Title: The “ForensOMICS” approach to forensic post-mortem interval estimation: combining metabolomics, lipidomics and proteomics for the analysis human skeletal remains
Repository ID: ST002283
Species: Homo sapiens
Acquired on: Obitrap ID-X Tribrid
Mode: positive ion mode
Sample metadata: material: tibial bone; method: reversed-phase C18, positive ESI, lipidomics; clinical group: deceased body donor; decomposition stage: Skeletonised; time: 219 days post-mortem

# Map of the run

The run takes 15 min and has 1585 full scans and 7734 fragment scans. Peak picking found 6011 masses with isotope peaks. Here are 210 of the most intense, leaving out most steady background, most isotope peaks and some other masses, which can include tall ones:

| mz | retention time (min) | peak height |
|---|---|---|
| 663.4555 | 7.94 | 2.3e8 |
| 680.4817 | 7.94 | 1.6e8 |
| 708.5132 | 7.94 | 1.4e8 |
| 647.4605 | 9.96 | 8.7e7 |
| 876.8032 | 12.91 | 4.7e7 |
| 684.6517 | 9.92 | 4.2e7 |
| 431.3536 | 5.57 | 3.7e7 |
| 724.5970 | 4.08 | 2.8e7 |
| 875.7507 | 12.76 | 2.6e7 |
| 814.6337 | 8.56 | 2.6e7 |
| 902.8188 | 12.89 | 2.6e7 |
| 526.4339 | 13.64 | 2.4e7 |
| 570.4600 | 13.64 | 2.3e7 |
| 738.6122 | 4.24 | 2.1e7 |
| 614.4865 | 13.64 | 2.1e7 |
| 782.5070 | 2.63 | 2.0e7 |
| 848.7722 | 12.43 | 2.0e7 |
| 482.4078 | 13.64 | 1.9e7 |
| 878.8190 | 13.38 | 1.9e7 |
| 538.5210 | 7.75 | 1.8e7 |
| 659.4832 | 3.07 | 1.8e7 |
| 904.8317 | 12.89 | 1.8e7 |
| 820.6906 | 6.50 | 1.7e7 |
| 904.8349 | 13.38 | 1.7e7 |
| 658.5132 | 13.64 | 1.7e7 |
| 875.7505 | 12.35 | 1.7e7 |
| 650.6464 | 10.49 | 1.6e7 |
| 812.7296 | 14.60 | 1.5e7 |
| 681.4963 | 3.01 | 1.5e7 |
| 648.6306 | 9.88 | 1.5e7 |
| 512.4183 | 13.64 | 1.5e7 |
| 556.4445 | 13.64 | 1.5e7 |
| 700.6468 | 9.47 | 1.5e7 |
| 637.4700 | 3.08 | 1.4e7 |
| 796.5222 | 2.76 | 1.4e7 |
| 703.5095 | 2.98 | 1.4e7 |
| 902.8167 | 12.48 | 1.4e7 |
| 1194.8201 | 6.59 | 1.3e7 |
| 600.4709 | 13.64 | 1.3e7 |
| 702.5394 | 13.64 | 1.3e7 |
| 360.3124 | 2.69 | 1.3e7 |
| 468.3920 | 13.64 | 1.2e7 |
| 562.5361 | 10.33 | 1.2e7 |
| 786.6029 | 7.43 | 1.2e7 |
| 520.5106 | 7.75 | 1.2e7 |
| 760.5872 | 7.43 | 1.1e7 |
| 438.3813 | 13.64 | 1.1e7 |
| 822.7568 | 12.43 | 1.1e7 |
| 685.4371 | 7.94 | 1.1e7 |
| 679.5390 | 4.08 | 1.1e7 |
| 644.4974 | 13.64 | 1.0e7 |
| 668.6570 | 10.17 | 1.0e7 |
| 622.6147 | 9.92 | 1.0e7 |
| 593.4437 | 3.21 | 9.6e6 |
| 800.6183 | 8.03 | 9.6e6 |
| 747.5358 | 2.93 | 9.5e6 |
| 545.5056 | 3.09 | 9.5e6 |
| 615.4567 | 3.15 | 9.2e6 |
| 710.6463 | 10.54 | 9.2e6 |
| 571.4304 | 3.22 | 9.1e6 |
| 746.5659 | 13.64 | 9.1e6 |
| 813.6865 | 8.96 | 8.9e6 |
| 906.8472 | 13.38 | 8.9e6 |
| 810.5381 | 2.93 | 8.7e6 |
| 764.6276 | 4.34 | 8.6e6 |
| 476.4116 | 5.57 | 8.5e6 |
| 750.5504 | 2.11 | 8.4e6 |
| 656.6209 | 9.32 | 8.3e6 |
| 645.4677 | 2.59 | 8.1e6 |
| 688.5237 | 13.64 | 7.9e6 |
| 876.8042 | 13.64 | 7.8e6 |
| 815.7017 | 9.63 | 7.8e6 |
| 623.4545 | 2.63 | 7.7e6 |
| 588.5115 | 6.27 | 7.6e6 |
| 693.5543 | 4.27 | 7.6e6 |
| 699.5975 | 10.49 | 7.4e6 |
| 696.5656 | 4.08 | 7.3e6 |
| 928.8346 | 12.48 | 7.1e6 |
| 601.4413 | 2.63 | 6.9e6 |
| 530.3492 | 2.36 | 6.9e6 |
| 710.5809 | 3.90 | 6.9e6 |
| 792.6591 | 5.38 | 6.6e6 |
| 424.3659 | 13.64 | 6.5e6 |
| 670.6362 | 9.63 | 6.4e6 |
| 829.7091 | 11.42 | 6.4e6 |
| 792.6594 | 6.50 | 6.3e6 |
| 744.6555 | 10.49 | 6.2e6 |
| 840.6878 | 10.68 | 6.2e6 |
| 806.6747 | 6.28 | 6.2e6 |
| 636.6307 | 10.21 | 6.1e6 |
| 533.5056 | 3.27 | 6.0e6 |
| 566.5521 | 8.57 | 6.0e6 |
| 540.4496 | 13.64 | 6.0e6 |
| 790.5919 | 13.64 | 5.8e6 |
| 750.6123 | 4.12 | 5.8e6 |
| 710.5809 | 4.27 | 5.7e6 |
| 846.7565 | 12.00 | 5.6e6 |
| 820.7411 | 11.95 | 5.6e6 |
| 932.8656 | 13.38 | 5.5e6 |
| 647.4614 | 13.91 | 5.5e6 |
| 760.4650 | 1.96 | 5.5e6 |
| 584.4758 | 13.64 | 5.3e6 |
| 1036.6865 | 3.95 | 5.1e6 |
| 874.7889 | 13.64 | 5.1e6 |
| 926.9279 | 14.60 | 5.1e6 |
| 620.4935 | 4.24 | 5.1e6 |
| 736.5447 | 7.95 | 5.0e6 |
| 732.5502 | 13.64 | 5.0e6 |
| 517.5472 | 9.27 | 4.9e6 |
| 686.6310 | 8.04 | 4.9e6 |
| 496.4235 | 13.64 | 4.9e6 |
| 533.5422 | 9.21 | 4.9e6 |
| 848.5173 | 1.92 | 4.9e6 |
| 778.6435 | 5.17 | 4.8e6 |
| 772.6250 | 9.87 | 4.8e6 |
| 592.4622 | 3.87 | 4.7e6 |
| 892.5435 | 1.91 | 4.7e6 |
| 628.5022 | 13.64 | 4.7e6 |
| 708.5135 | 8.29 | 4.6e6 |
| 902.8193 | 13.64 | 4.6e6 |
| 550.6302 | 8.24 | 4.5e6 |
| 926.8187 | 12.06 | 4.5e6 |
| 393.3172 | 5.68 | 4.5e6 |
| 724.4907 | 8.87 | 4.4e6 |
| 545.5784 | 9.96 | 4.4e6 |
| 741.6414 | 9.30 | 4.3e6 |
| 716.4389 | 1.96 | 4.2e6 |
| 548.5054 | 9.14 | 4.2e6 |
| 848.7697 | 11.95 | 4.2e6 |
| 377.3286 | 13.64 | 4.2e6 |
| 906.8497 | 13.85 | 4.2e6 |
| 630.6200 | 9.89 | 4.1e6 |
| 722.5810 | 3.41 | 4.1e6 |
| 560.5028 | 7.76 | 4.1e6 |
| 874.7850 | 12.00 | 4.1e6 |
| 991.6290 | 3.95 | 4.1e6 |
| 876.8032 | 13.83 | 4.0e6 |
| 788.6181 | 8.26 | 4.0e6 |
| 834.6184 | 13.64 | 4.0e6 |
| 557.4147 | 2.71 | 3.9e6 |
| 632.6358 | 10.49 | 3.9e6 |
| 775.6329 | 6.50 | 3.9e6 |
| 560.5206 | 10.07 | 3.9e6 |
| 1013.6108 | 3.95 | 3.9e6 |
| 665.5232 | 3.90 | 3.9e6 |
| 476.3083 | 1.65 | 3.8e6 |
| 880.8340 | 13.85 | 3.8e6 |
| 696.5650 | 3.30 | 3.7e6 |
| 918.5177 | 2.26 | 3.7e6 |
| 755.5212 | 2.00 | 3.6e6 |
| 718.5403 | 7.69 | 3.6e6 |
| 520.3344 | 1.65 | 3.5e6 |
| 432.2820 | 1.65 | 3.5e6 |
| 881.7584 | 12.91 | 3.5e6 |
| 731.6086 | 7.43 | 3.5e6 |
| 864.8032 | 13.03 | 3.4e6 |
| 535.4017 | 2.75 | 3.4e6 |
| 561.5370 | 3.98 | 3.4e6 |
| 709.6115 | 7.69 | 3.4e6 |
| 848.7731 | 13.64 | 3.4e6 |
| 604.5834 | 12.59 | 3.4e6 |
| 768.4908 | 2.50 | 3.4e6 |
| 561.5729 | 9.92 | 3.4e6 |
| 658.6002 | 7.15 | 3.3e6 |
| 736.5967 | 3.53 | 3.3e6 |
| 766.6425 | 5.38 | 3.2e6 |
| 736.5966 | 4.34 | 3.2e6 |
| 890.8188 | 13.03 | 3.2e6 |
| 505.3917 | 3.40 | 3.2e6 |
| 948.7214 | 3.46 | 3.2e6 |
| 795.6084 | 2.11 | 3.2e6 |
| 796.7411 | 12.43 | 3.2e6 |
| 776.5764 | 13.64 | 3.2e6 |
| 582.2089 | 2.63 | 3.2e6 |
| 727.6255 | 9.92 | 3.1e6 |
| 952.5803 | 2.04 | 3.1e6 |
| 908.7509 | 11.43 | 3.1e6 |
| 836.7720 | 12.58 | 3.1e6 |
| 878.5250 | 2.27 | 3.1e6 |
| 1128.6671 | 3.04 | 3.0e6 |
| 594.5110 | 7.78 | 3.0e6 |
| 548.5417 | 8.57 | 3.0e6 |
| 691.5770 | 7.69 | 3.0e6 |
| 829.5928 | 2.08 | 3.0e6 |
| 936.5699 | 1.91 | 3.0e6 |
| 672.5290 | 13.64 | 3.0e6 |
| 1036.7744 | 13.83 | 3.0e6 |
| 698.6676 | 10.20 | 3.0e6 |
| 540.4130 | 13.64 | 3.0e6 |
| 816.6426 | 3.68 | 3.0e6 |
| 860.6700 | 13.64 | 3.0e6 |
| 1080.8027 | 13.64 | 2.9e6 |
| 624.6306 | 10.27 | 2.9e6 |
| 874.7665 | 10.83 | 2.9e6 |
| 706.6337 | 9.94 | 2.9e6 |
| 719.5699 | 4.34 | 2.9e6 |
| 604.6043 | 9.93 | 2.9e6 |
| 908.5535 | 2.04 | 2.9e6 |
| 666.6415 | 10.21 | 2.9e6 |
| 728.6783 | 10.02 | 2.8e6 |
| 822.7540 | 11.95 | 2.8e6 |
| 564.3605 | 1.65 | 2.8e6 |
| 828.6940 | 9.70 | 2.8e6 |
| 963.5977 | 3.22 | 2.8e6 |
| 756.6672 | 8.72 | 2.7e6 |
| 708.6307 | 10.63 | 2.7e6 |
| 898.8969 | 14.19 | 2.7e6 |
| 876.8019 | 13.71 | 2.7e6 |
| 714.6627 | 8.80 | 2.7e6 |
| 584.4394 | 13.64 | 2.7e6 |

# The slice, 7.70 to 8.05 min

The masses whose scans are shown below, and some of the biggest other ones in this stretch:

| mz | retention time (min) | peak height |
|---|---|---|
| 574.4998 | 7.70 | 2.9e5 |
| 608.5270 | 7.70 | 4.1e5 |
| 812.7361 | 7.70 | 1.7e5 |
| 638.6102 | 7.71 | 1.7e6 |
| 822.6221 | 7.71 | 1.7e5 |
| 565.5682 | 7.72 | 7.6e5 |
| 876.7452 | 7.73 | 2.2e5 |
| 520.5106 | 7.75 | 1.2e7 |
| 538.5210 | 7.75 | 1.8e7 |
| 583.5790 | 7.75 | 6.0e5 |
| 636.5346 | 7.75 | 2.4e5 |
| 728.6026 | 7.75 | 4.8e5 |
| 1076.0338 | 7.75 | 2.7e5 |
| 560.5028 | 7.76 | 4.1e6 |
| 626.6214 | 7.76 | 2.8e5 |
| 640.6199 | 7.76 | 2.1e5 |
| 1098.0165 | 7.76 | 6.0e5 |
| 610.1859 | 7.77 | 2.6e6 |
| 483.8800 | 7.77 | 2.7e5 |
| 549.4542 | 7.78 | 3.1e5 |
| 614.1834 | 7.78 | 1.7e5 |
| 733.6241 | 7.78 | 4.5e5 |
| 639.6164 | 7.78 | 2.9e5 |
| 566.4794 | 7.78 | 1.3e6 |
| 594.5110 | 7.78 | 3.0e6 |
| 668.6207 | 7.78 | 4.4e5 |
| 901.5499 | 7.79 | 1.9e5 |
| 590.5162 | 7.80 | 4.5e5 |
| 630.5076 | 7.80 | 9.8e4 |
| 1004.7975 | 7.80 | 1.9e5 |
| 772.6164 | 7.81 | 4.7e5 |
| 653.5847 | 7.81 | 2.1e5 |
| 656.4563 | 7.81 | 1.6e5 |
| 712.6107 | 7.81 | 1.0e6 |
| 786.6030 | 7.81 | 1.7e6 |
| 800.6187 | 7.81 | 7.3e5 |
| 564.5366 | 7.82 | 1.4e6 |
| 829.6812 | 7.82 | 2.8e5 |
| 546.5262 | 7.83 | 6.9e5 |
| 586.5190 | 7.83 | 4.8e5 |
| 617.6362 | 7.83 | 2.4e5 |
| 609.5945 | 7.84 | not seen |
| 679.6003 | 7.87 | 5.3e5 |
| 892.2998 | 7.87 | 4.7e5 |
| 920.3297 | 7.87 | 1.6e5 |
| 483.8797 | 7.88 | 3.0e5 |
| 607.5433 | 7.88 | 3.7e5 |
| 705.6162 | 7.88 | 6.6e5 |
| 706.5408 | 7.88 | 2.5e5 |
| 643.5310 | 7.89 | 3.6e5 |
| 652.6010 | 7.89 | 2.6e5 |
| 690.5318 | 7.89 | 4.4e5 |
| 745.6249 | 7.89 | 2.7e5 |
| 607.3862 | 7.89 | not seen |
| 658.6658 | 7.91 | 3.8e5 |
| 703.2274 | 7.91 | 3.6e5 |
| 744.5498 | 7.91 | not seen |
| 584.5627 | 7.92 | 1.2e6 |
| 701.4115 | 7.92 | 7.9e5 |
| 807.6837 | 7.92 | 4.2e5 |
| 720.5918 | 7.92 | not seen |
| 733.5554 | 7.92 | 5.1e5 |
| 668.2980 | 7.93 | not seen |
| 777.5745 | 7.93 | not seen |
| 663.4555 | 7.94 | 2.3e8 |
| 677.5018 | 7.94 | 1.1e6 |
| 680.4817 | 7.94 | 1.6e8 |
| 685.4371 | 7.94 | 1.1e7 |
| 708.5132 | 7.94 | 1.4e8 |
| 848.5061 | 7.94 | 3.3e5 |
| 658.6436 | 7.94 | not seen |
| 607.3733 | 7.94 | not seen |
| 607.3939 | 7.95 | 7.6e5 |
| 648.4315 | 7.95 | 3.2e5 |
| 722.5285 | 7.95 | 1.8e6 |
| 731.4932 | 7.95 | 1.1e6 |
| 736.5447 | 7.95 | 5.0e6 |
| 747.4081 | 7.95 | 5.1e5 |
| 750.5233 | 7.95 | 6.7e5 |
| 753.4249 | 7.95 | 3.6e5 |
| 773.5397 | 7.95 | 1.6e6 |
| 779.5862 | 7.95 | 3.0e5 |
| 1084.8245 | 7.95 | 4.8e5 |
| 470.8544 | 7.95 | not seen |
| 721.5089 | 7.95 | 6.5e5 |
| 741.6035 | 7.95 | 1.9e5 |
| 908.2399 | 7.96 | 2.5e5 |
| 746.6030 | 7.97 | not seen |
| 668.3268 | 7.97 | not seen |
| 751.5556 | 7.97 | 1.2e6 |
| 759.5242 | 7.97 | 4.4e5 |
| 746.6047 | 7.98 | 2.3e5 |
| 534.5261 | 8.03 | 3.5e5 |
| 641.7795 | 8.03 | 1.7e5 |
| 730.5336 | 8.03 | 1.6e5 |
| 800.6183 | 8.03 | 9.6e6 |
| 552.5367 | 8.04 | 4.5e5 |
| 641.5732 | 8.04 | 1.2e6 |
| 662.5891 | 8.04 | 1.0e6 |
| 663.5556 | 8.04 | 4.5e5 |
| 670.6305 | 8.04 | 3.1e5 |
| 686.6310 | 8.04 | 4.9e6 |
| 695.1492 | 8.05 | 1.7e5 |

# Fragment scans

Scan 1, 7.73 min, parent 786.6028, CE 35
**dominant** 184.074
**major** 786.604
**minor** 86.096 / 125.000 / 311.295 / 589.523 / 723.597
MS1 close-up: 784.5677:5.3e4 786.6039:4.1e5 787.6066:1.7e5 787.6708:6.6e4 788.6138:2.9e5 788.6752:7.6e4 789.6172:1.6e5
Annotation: [M+H]+ of PC 36:2, C44H84NO8P (rule-based lipid annotation).
Fragment ions: 786.604 C44H85NO8P+ precursor | 311.295 C20H39O2+ | 184.074 C5H15NO4P+ | 125.000 C2H6O4P+ | 86.096 C5H12N+

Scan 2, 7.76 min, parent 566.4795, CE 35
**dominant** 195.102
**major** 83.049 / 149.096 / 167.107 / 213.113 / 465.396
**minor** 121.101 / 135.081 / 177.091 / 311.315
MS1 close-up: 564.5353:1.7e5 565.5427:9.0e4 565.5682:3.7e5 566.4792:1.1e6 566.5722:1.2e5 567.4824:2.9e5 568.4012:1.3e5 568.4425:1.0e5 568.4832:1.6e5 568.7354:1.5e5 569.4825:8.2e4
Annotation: Ion formula probably C34H64NO5+. (p = 0.71).
Fragment ions: 465.396 C32H51NO+• | 213.113 C11H17O4+ | 195.102 C11H15O3+ | 177.091 C11H13O2+ | 167.107 C10H15O2+ | 149.096 C10H13O+ | 135.081 C9H11O+ | 121.101 C9H13+ | 83.049 C5H7O+

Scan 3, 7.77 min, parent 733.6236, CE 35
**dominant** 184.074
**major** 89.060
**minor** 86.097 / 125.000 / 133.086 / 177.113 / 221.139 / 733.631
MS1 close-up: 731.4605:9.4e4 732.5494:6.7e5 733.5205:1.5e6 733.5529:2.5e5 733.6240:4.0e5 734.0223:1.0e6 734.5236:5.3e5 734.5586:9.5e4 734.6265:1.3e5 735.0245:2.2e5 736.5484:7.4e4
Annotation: Ion C41H86N2O6P+, likely [M+H]+ of C41H85N2O6P; structure open. (p = 0.87) The spectrum may be mixed.
Fragment ions: 733.631 C41H86N2O6P+ precursor | 184.074 C5H15NO4P+ | 125.000 C2H6O4P+ | 86.097 C5H12N+

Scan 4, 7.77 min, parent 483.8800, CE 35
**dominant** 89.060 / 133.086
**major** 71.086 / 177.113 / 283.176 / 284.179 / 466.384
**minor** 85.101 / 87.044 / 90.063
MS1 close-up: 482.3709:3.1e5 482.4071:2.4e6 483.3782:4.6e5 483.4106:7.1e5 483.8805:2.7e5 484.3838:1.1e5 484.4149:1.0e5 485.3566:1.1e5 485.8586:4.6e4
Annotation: Fragments with one fitting formula: 89.060 C4H9O2+, 87.044 C4H7O2+, 85.101 C6H13+, 71.086 C5H11+. Often a marker: 89.060 (polyethylene glycol unit); isomers are possible. No confident formula. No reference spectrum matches. The spectrum may be mixed.

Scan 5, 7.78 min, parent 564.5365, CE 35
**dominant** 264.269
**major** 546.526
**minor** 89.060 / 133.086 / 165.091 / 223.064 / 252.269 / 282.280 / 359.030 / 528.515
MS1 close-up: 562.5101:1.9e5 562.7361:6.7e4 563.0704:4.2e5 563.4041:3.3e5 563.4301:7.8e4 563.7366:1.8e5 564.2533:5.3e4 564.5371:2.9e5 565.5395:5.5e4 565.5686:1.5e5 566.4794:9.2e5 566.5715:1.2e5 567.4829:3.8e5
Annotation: [M+H]+ of Cer 18:1;O2/18:1, C36H69NO3 (rule-based lipid annotation). Double-bond positions are not determined.
Fragment ions: 546.526 C36H68NO2+ (H2O lost) | 528.515 C36H66NO+ (2 H2O lost) | 282.280 C18H36NO+ | 264.269 C18H34N+ | 252.269 C17H34N+ | 165.091 C10H13O2+

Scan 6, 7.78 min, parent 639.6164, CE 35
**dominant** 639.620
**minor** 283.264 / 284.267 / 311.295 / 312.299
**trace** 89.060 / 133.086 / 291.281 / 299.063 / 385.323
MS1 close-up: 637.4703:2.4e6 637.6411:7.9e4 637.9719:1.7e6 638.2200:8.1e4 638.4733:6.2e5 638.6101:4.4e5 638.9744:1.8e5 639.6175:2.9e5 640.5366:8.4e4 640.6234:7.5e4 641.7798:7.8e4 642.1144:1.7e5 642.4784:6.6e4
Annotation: Fragments with one fitting formula: 89.060 C4H9O2+. Often a marker: 89.060 (polyethylene glycol unit); isomers are possible. No confident formula. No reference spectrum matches.

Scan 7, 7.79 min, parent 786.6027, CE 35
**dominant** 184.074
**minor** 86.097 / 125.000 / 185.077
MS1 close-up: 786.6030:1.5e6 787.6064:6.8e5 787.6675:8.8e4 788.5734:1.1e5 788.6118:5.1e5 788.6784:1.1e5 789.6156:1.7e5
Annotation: The ion is C44H85NO8P+. (p = 1.00). Class: Glycerophospholipids.
Fragment ions: 184.074 C5H15NO4P+ | 125.000 C2H6O4P+ | 86.097 C5H12N+

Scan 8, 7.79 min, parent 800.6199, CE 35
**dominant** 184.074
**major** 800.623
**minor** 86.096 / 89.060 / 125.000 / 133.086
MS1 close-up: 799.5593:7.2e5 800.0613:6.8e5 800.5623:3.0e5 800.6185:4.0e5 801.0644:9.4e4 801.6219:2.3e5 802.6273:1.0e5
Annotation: Ion C45H87NO8P+, likely [M+H]+ of C45H86NO8P; structure open. (p = 0.96).
Fragment ions: 800.623 C45H87NO8P+ precursor | 184.074 C5H15NO4P+ | 125.000 C2H6O4P+ | 86.096 C5H12N+

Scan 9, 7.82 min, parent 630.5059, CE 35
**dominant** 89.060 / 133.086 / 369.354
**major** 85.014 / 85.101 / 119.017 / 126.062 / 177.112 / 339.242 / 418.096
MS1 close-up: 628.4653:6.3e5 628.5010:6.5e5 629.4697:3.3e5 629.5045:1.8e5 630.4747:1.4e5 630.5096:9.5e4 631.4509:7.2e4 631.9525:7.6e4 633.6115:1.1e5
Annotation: Fragments with one fitting formula: 89.060 C4H9O2+, 85.101 C6H13+. Often a marker: 89.060 (polyethylene glycol unit); isomers are possible. No confident formula. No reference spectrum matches. The spectrum may be mixed.

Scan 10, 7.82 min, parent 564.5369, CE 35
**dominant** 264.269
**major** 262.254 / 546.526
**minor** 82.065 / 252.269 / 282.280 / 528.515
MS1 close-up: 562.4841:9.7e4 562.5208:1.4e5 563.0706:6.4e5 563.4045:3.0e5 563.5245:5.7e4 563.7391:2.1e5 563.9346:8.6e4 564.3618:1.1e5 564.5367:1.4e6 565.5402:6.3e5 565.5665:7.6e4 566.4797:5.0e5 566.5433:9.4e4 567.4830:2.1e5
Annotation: Level 3: Cer 18:1;O2/18:1 | C36H69NO3 | [M+H]+.
Fragment ions: 546.526 C36H68NO2+ (H2O lost) | 528.515 C36H66NO+ (2 H2O lost) | 282.280 C18H36NO+ | 264.269 C18H34N+ | 262.254 C18H32N+ | 252.269 C17H34N+ | 82.065 C5H8N+

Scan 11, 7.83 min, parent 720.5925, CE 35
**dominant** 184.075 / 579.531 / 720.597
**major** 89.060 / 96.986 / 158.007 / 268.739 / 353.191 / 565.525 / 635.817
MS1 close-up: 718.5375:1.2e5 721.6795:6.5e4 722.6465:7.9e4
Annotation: [M+H]+ of PC O-32:0, C40H82NO7P (rule-based lipid annotation). Only the total of carbons and double bonds is known.

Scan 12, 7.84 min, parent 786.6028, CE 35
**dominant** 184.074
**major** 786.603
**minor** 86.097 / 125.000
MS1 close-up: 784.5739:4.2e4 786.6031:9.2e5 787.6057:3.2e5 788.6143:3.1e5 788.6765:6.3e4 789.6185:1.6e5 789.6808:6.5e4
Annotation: The ion is C44H85NO8P+. (p = 1.00). Class: Glycerophospholipids.
Fragment ions: 786.603 C44H85NO8P+ precursor | 184.074 C5H15NO4P+ | 125.000 C2H6O4P+ | 86.097 C5H12N+

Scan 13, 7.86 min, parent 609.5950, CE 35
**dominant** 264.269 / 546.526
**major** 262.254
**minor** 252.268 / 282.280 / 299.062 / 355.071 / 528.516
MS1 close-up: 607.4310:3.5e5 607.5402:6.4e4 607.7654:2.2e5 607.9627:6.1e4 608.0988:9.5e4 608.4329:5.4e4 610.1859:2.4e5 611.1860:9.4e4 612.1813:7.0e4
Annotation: Tentatively the lipid Cer 38:2;O2 (C38H73NO3, [M+NH4]+). (p = 0.57).
Fragment ions: 546.526 C36H68NO2+ | 528.516 C36H66NO+ | 282.280 C18H36NO+ | 264.269 C18H34N+ | 262.254 C18H32N+ | 252.268 C17H34N+

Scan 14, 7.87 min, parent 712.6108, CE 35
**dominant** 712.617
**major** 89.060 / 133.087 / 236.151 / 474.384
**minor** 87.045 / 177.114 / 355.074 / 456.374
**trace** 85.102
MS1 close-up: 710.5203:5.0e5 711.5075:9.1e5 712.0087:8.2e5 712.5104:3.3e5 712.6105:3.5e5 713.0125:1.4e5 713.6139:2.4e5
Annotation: Fragments with one fitting formula: 87.045 C4H7O2+, 85.102 C6H13+. No confident formula. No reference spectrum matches. The spectrum may be mixed.

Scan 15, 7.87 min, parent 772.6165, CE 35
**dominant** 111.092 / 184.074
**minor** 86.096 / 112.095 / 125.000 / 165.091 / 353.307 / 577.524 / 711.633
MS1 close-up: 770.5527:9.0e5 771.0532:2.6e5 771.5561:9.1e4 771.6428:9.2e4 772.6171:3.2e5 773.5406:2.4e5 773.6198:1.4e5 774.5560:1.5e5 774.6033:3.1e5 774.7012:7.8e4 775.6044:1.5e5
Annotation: Fragments with one fitting formula: 165.091 C10H13O2+, 111.092 C6H11N2+, 86.096 C5H12N+. No confident formula. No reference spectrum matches.

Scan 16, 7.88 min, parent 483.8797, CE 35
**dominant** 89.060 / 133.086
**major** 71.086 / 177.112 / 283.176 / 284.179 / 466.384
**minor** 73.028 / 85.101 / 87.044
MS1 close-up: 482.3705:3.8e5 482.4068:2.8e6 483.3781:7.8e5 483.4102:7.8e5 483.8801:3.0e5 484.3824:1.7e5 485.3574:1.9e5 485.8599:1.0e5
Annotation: Fragments with one fitting formula: 89.060 C4H9O2+, 87.044 C4H7O2+, 85.101 C6H13+, 73.028 C3H5O2+, 71.086 C5H11+. Often a marker: 89.060 (polyethylene glycol unit); isomers are possible. No confident formula. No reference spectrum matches. The spectrum may be mixed.

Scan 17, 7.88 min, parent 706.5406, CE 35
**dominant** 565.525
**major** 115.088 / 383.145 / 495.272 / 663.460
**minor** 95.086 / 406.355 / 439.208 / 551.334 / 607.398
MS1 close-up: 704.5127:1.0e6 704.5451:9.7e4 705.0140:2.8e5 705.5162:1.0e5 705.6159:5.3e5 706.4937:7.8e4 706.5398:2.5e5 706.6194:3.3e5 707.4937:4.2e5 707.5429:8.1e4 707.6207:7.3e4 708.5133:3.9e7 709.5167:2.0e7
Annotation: The ion is C38H77NO8P+. The spectrum may be mixed.

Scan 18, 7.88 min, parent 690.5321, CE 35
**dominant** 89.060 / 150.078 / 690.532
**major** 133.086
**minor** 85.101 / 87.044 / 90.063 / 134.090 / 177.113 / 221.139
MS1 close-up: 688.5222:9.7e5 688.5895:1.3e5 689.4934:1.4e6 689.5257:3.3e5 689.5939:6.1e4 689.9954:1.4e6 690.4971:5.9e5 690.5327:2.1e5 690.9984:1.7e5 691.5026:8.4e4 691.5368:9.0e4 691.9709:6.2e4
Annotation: Fragments with one fitting formula: 150.078 C6H8N5+, 89.060 C4H9O2+, 87.044 C4H7O2+, 85.101 C6H13+. Often a marker: 89.060 (polyethylene glycol unit); isomers are possible. No confident formula. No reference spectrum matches. The spectrum may be mixed.

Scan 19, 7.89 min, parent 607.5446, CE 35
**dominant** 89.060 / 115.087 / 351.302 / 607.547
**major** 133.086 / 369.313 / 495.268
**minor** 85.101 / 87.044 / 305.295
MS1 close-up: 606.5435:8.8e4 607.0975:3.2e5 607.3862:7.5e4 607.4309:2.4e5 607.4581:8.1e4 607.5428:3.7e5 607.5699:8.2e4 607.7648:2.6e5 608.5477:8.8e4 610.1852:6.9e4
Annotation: Fragments with one fitting formula: 115.087 C5H11N2O+, 89.060 C4H9O2+, 87.044 C4H7O2+, 85.101 C6H13+. Often a marker: 89.060 (polyethylene glycol unit); isomers are possible. No confident formula. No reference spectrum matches. The spectrum may be mixed.

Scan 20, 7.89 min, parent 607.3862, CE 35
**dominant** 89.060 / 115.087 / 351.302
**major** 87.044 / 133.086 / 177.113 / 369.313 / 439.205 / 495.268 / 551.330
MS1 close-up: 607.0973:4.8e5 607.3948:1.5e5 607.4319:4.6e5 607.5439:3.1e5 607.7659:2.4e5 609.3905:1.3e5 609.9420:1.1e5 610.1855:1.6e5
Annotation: Fragments with one fitting formula: 115.087 C5H11N2O+, 89.060 C4H9O2+, 87.044 C4H7O2+. Often a marker: 89.060 (polyethylene glycol unit); isomers are possible. No confident formula. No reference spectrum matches.

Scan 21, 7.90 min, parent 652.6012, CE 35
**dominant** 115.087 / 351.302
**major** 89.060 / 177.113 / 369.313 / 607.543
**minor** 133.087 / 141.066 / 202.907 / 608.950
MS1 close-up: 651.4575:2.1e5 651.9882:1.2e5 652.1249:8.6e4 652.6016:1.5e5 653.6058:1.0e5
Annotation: Fragments with one fitting formula: 141.066 C6H9N2O2+, 115.087 C5H11N2O+, 89.060 C4H9O2+. Often a marker: 89.060 (polyethylene glycol unit); isomers are possible. No confident formula. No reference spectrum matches. The spectrum may be mixed.

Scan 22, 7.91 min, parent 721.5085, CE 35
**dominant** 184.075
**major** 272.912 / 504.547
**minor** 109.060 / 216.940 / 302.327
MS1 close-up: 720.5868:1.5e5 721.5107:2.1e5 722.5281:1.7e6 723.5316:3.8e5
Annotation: Ion formula probably C44H70N2O4P+. This ion alone may not settle the call. (p = 0.59).
Fragment ions: 184.075 C12H10NO+

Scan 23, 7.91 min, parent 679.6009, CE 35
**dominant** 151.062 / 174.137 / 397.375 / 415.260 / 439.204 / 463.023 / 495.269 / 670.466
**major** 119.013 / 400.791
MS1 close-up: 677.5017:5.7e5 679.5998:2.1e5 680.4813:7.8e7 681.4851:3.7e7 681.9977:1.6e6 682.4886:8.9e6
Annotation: The ion is C41H79N2O5+. This scan alone may not settle the call. Some main peaks are unassigned, so the spectrum may be mixed.

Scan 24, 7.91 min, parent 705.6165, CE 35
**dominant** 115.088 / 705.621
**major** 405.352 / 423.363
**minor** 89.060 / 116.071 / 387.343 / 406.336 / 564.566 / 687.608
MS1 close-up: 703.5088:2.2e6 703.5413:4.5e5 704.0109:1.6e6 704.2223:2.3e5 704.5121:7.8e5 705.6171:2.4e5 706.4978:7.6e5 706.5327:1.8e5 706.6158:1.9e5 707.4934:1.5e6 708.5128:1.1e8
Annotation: Fragments with one fitting formula: 116.071 C5H10NO2+, 89.060 C4H9O2+. No confident formula. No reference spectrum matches.

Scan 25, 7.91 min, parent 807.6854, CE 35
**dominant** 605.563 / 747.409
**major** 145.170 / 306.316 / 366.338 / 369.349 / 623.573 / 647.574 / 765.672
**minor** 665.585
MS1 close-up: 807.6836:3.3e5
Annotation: Neutral losses: C2H2O to 765.672. Fragments with one fitting formula: 145.170 C8H21N2+. No confident formula. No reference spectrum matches.

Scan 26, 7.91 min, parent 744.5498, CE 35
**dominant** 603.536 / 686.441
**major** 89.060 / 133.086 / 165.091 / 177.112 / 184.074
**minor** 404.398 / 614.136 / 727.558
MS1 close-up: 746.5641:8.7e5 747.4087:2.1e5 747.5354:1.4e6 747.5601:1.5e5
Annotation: Fragments with one fitting formula: 165.091 C10H13O2+, 89.060 C4H9O2+. Often a marker: 89.060 (polyethylene glycol unit); isomers are possible. No confident formula. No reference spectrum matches.

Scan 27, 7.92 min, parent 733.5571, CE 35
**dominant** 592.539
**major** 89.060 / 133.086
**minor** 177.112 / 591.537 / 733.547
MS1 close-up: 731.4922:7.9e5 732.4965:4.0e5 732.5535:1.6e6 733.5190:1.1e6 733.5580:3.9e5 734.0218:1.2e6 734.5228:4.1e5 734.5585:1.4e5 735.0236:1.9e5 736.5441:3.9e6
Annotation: Fragments with one fitting formula: 89.060 C4H9O2+. Often a marker: 89.060 (polyethylene glycol unit); isomers are possible. No confident formula. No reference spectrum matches. The spectrum may be mixed.

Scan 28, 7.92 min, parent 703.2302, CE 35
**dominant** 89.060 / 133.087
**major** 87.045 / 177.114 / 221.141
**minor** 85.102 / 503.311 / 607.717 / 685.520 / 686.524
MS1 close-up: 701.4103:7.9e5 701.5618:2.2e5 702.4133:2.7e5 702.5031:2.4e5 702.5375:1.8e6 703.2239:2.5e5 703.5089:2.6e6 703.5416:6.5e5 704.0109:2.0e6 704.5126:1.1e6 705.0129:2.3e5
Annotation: Fragments with one fitting formula: 85.102 C6H13+. No confident formula. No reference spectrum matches. The spectrum may be mixed.

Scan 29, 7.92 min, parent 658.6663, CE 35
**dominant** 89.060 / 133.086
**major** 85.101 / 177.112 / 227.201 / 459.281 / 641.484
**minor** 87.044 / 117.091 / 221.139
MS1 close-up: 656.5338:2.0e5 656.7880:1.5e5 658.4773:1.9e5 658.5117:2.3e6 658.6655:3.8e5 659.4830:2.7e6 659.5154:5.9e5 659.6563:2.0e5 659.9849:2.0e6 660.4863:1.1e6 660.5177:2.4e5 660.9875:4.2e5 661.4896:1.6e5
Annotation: Fragments with one fitting formula: 117.091 C6H13O2+, 89.060 C4H9O2+, 87.044 C4H7O2+, 85.101 C6H13+. Often a marker: 89.060 (polyethylene glycol unit); isomers are possible. No confident formula. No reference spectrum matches. The spectrum may be mixed.

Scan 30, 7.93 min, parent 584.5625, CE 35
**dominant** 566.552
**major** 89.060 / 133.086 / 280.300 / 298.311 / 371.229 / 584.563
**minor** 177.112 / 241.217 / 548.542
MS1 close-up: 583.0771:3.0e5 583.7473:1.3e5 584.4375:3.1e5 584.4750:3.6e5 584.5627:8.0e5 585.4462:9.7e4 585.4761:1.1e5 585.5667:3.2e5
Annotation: Tentatively the lipid Cer 36:0;O3 (C36H73NO4, [M+H]+). (p = 0.55).
Fragment ions: 584.563 C36H74NO4+ precursor | 566.552 C36H72NO3+ (H2O lost) | 548.542 C36H70NO2+ (2 H2O lost) | 298.311 C19H40NO+ | 280.300 C19H38N+ | 241.217 C15H29O2+

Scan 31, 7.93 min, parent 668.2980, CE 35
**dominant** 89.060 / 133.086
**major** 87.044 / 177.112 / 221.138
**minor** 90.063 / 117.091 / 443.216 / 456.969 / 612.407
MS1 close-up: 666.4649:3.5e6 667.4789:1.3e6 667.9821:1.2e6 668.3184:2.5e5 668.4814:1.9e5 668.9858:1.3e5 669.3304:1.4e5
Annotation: Fragments with one fitting formula: 117.091 C6H13O2+, 89.060 C4H9O2+, 87.044 C4H7O2+. Often a marker: 89.060 (polyethylene glycol unit); isomers are possible. No confident formula. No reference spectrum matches.

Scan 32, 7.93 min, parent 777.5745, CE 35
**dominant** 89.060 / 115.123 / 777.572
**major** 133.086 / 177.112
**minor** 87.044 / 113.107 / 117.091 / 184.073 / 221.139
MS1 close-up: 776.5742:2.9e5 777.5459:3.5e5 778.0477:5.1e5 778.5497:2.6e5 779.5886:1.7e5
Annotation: Fragments with one fitting formula: 117.091 C6H13O2+, 115.123 C6H15N2+, 113.107 C6H13N2+, 89.060 C4H9O2+, 87.044 C4H7O2+. Often a marker: 89.060 (polyethylene glycol unit); isomers are possible. No confident formula. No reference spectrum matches.

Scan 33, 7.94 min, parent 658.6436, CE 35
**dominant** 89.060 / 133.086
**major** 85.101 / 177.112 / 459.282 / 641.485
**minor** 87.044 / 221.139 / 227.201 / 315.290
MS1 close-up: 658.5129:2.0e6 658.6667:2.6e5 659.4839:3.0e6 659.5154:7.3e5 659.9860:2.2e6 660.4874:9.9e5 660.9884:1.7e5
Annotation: Fragments with one fitting formula: 89.060 C4H9O2+, 87.044 C4H7O2+, 85.101 C6H13+. Often a marker: 89.060 (polyethylene glycol unit); isomers are possible. No confident formula. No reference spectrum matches.

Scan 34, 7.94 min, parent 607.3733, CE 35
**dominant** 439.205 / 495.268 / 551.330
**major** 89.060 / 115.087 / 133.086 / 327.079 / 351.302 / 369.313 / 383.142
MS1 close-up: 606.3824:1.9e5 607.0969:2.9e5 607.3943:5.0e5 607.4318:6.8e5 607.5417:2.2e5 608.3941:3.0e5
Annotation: Fragments with one fitting formula: 115.087 C5H11N2O+, 89.060 C4H9O2+. Often a marker: 89.060 (polyethylene glycol unit); isomers are possible. No confident formula. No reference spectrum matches.

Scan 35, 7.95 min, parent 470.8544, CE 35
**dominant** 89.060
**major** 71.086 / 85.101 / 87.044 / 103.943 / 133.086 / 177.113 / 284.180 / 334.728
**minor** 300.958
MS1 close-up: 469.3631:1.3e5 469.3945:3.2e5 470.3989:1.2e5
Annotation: Fragments with one fitting formula: 89.060 C4H9O2+, 87.044 C4H7O2+, 85.101 C6H13+, 71.086 C5H11+. Often a marker: 89.060 (polyethylene glycol unit); isomers are possible. No confident formula. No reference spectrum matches.

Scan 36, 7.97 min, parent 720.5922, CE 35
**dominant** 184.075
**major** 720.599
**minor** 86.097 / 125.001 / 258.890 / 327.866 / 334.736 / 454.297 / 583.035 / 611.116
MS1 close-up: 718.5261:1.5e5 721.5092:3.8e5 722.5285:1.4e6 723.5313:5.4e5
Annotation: Ion C40H83NO7P+, likely [M+H]+ of C40H82NO7P; structure open. This scan alone may not settle the call. (p = 0.87).
Fragment ions: 720.599 C40H83NO7P+ precursor | 184.075 C12H10NO+ | 125.001 C2H6O4P+ | 86.097 C5H12N+

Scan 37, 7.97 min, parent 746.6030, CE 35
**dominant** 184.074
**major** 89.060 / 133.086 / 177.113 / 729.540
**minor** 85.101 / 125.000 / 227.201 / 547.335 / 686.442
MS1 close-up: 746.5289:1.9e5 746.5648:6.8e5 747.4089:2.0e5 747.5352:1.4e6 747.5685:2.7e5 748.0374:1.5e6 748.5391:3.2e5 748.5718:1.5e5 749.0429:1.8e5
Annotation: Fragments with one fitting formula: 89.060 C4H9O2+, 85.101 C6H13+. Often a marker: 89.060 (polyethylene glycol unit); isomers are possible. No confident formula. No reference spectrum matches.

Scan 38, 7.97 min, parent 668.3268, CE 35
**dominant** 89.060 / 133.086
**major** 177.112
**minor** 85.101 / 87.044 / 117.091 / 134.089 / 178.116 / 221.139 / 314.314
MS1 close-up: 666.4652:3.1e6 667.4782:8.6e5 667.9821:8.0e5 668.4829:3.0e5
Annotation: Fragments with one fitting formula: 117.091 C6H13O2+, 89.060 C4H9O2+, 87.044 C4H7O2+, 85.101 C6H13+. Often a marker: 89.060 (polyethylene glycol unit); isomers are possible. Tentative formulas, best first: C31H51NNaO13+, score 0.35. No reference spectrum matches.

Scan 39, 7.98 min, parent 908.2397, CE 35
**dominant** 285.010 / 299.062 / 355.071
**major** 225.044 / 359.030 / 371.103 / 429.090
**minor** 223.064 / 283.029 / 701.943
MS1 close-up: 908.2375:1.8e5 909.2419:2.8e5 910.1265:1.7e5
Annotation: Likely siloxane background ion. (p = 0.95)

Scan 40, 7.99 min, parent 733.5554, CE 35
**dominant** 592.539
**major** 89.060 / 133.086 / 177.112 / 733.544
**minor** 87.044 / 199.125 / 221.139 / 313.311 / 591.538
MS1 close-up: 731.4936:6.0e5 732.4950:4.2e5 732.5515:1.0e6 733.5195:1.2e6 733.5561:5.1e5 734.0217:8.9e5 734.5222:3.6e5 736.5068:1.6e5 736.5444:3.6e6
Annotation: Fragments with one fitting formula: 89.060 C4H9O2+, 87.044 C4H7O2+. Often a marker: 89.060 (polyethylene glycol unit); isomers are possible. No confident formula. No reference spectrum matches. The spectrum may be mixed.

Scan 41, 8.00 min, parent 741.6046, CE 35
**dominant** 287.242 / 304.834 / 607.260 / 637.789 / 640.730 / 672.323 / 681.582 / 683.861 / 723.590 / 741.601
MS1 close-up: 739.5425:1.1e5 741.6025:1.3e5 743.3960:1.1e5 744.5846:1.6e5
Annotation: Ion formula probably C47H81O6+. Some main peaks are unassigned, so the spectrum may be mixed.

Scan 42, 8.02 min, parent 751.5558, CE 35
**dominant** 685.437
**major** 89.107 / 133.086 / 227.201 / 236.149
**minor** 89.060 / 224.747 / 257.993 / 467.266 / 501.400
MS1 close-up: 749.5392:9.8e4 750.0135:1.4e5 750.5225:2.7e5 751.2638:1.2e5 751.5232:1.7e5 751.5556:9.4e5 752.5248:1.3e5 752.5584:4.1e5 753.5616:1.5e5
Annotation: Fragments with one fitting formula: 89.107 C4H13N2+, 89.060 C4H9O2+. No confident formula. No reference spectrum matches.

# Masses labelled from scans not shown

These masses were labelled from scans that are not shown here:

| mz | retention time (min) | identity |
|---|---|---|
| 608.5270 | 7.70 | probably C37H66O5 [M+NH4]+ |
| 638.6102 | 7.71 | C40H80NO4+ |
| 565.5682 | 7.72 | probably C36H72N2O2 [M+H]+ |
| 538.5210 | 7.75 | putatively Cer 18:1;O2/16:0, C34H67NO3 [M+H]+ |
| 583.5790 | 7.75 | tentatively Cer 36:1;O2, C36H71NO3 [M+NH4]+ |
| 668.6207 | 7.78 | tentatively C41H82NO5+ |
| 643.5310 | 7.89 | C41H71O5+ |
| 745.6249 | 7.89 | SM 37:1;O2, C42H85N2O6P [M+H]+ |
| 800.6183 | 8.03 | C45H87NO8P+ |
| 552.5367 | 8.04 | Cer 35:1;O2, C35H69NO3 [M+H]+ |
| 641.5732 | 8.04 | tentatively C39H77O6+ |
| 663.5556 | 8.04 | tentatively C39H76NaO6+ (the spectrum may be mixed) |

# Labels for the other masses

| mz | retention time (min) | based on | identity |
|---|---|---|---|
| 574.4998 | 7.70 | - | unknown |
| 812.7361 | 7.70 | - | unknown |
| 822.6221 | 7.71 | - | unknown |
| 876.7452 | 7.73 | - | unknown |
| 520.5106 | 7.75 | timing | probably [M+H-H2O]+ of the molecule that gives 538.5210 (putatively Cer 18:1;O2/16:0) |
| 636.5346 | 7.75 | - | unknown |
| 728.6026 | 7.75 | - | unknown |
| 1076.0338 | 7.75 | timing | probably [2M+H]+ of the molecule that gives 538.5210 (putatively Cer 18:1;O2/16:0) |
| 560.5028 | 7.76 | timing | probably [M+Na]+ of the molecule that gives 538.5210 (putatively Cer 18:1;O2/16:0) |
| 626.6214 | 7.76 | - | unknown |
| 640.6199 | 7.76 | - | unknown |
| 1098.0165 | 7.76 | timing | probably [2M+Na]+ of the molecule that gives 538.5210 (putatively Cer 18:1;O2/16:0) |
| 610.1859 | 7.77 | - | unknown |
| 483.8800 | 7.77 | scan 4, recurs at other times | unknown (perhaps background, or a peak's tail) |
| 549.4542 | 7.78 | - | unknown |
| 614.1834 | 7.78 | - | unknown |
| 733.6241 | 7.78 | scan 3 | probably C41H85N2O6P [M+H]+ (the spectrum may be mixed) |
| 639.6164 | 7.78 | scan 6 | unknown |
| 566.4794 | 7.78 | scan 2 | tentatively C34H64NO5+ |
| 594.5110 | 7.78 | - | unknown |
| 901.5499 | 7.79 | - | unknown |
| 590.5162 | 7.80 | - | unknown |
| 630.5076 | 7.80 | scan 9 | unknown |
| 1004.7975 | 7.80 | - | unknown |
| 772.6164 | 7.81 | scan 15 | unknown |
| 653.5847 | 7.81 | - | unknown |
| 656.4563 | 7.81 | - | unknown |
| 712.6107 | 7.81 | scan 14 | unknown |
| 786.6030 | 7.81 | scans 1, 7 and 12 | PC 36:2, C44H84NO8P [M+H]+ |
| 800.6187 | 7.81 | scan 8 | probably C45H86NO8P [M+H]+ |
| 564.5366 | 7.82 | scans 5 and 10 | Cer 18:1;O2/18:1, C36H69NO3 [M+H]+ |
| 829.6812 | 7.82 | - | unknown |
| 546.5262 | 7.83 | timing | probably [M+H-H2O]+ of the molecule that gives 564.5366 (Cer 18:1;O2/18:1) |
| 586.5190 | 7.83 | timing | probably [M+Na]+ of the molecule that gives 564.5366 (Cer 18:1;O2/18:1) |
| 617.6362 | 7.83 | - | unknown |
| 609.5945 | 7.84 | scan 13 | tentatively Cer 38:2;O2, C38H73NO3 [M+NH4]+ (not in the survey scan, so doubtful) |
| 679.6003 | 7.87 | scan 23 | probably C41H79N2O5+ (the spectrum may be mixed) |
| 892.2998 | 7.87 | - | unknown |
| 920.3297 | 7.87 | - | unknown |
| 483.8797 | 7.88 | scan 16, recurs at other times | unknown (perhaps background, or a peak's tail) |
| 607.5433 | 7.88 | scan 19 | unknown |
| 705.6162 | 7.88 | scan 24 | unknown |
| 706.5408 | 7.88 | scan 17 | probably C38H77NO8P+ (the spectrum may be mixed) |
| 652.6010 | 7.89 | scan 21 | unknown |
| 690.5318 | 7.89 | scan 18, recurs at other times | unknown (perhaps background, or a peak's tail) |
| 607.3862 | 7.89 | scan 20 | unknown |
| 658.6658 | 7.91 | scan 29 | unknown |
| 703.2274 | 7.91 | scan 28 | unknown |
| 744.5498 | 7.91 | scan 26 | unknown |
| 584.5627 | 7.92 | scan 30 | tentatively Cer 36:0;O3, C36H73NO4 [M+H]+ |
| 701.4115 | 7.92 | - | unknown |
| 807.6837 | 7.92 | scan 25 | unknown |
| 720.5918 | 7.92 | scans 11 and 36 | PC O-32:0, C40H82NO7P [M+H]+ (not in the survey scan, so doubtful) |
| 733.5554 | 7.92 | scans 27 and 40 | unknown |
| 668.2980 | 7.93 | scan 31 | unknown |
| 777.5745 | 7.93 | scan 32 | unknown |
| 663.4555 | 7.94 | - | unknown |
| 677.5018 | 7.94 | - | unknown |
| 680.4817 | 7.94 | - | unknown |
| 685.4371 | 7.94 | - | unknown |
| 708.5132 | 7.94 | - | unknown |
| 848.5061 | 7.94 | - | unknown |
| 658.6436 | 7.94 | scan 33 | unknown |
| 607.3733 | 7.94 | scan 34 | unknown |
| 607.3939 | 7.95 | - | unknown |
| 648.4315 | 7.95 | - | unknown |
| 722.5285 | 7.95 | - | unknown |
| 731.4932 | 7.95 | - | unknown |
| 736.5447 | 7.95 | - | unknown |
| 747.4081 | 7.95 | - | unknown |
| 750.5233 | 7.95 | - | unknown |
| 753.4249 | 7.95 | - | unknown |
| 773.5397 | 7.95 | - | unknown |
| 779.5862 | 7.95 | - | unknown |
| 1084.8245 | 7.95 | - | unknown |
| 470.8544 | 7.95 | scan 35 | unknown |
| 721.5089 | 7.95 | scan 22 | tentatively C44H70N2O4P+ |
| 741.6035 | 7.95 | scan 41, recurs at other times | tentatively C47H81O6+ (the spectrum may be mixed) (perhaps background, or a peak's tail) |
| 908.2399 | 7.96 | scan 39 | probably a siloxane background ion |
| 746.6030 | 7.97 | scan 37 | unknown |
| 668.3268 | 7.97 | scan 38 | unknown |
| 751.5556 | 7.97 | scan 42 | unknown |
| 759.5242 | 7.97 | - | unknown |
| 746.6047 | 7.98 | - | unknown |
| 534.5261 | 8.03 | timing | probably [M+H-H2O]+ of the molecule that gives 552.5367 (Cer 35:1;O2) |
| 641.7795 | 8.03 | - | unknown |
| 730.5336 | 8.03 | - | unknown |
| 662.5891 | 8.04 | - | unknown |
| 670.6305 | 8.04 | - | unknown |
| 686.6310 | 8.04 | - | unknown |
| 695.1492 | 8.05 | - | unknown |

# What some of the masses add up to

- At 7.75 min, 5 masses probably come from one molecule, putatively Cer 18:1;O2/16:0 (C34H67NO3): 538.5210 [M+H]+, 560.5028 [M+Na]+, 520.5106 [M+H-H2O]+, 1076.0338 [2M+H]+ and 1098.0165 [2M+Na]+.
- At 7.82 min, 3 masses probably come from one molecule, Cer 18:1;O2/18:1 (C36H69NO3): 564.5366 [M+H]+, 586.5190 [M+Na]+ and 546.5262 [M+H-H2O]+.
- At 8.04 min, 2 masses probably come from one molecule, Cer 35:1;O2 (C35H69NO3): 552.5367 [M+H]+ and 534.5261 [M+H-H2O]+.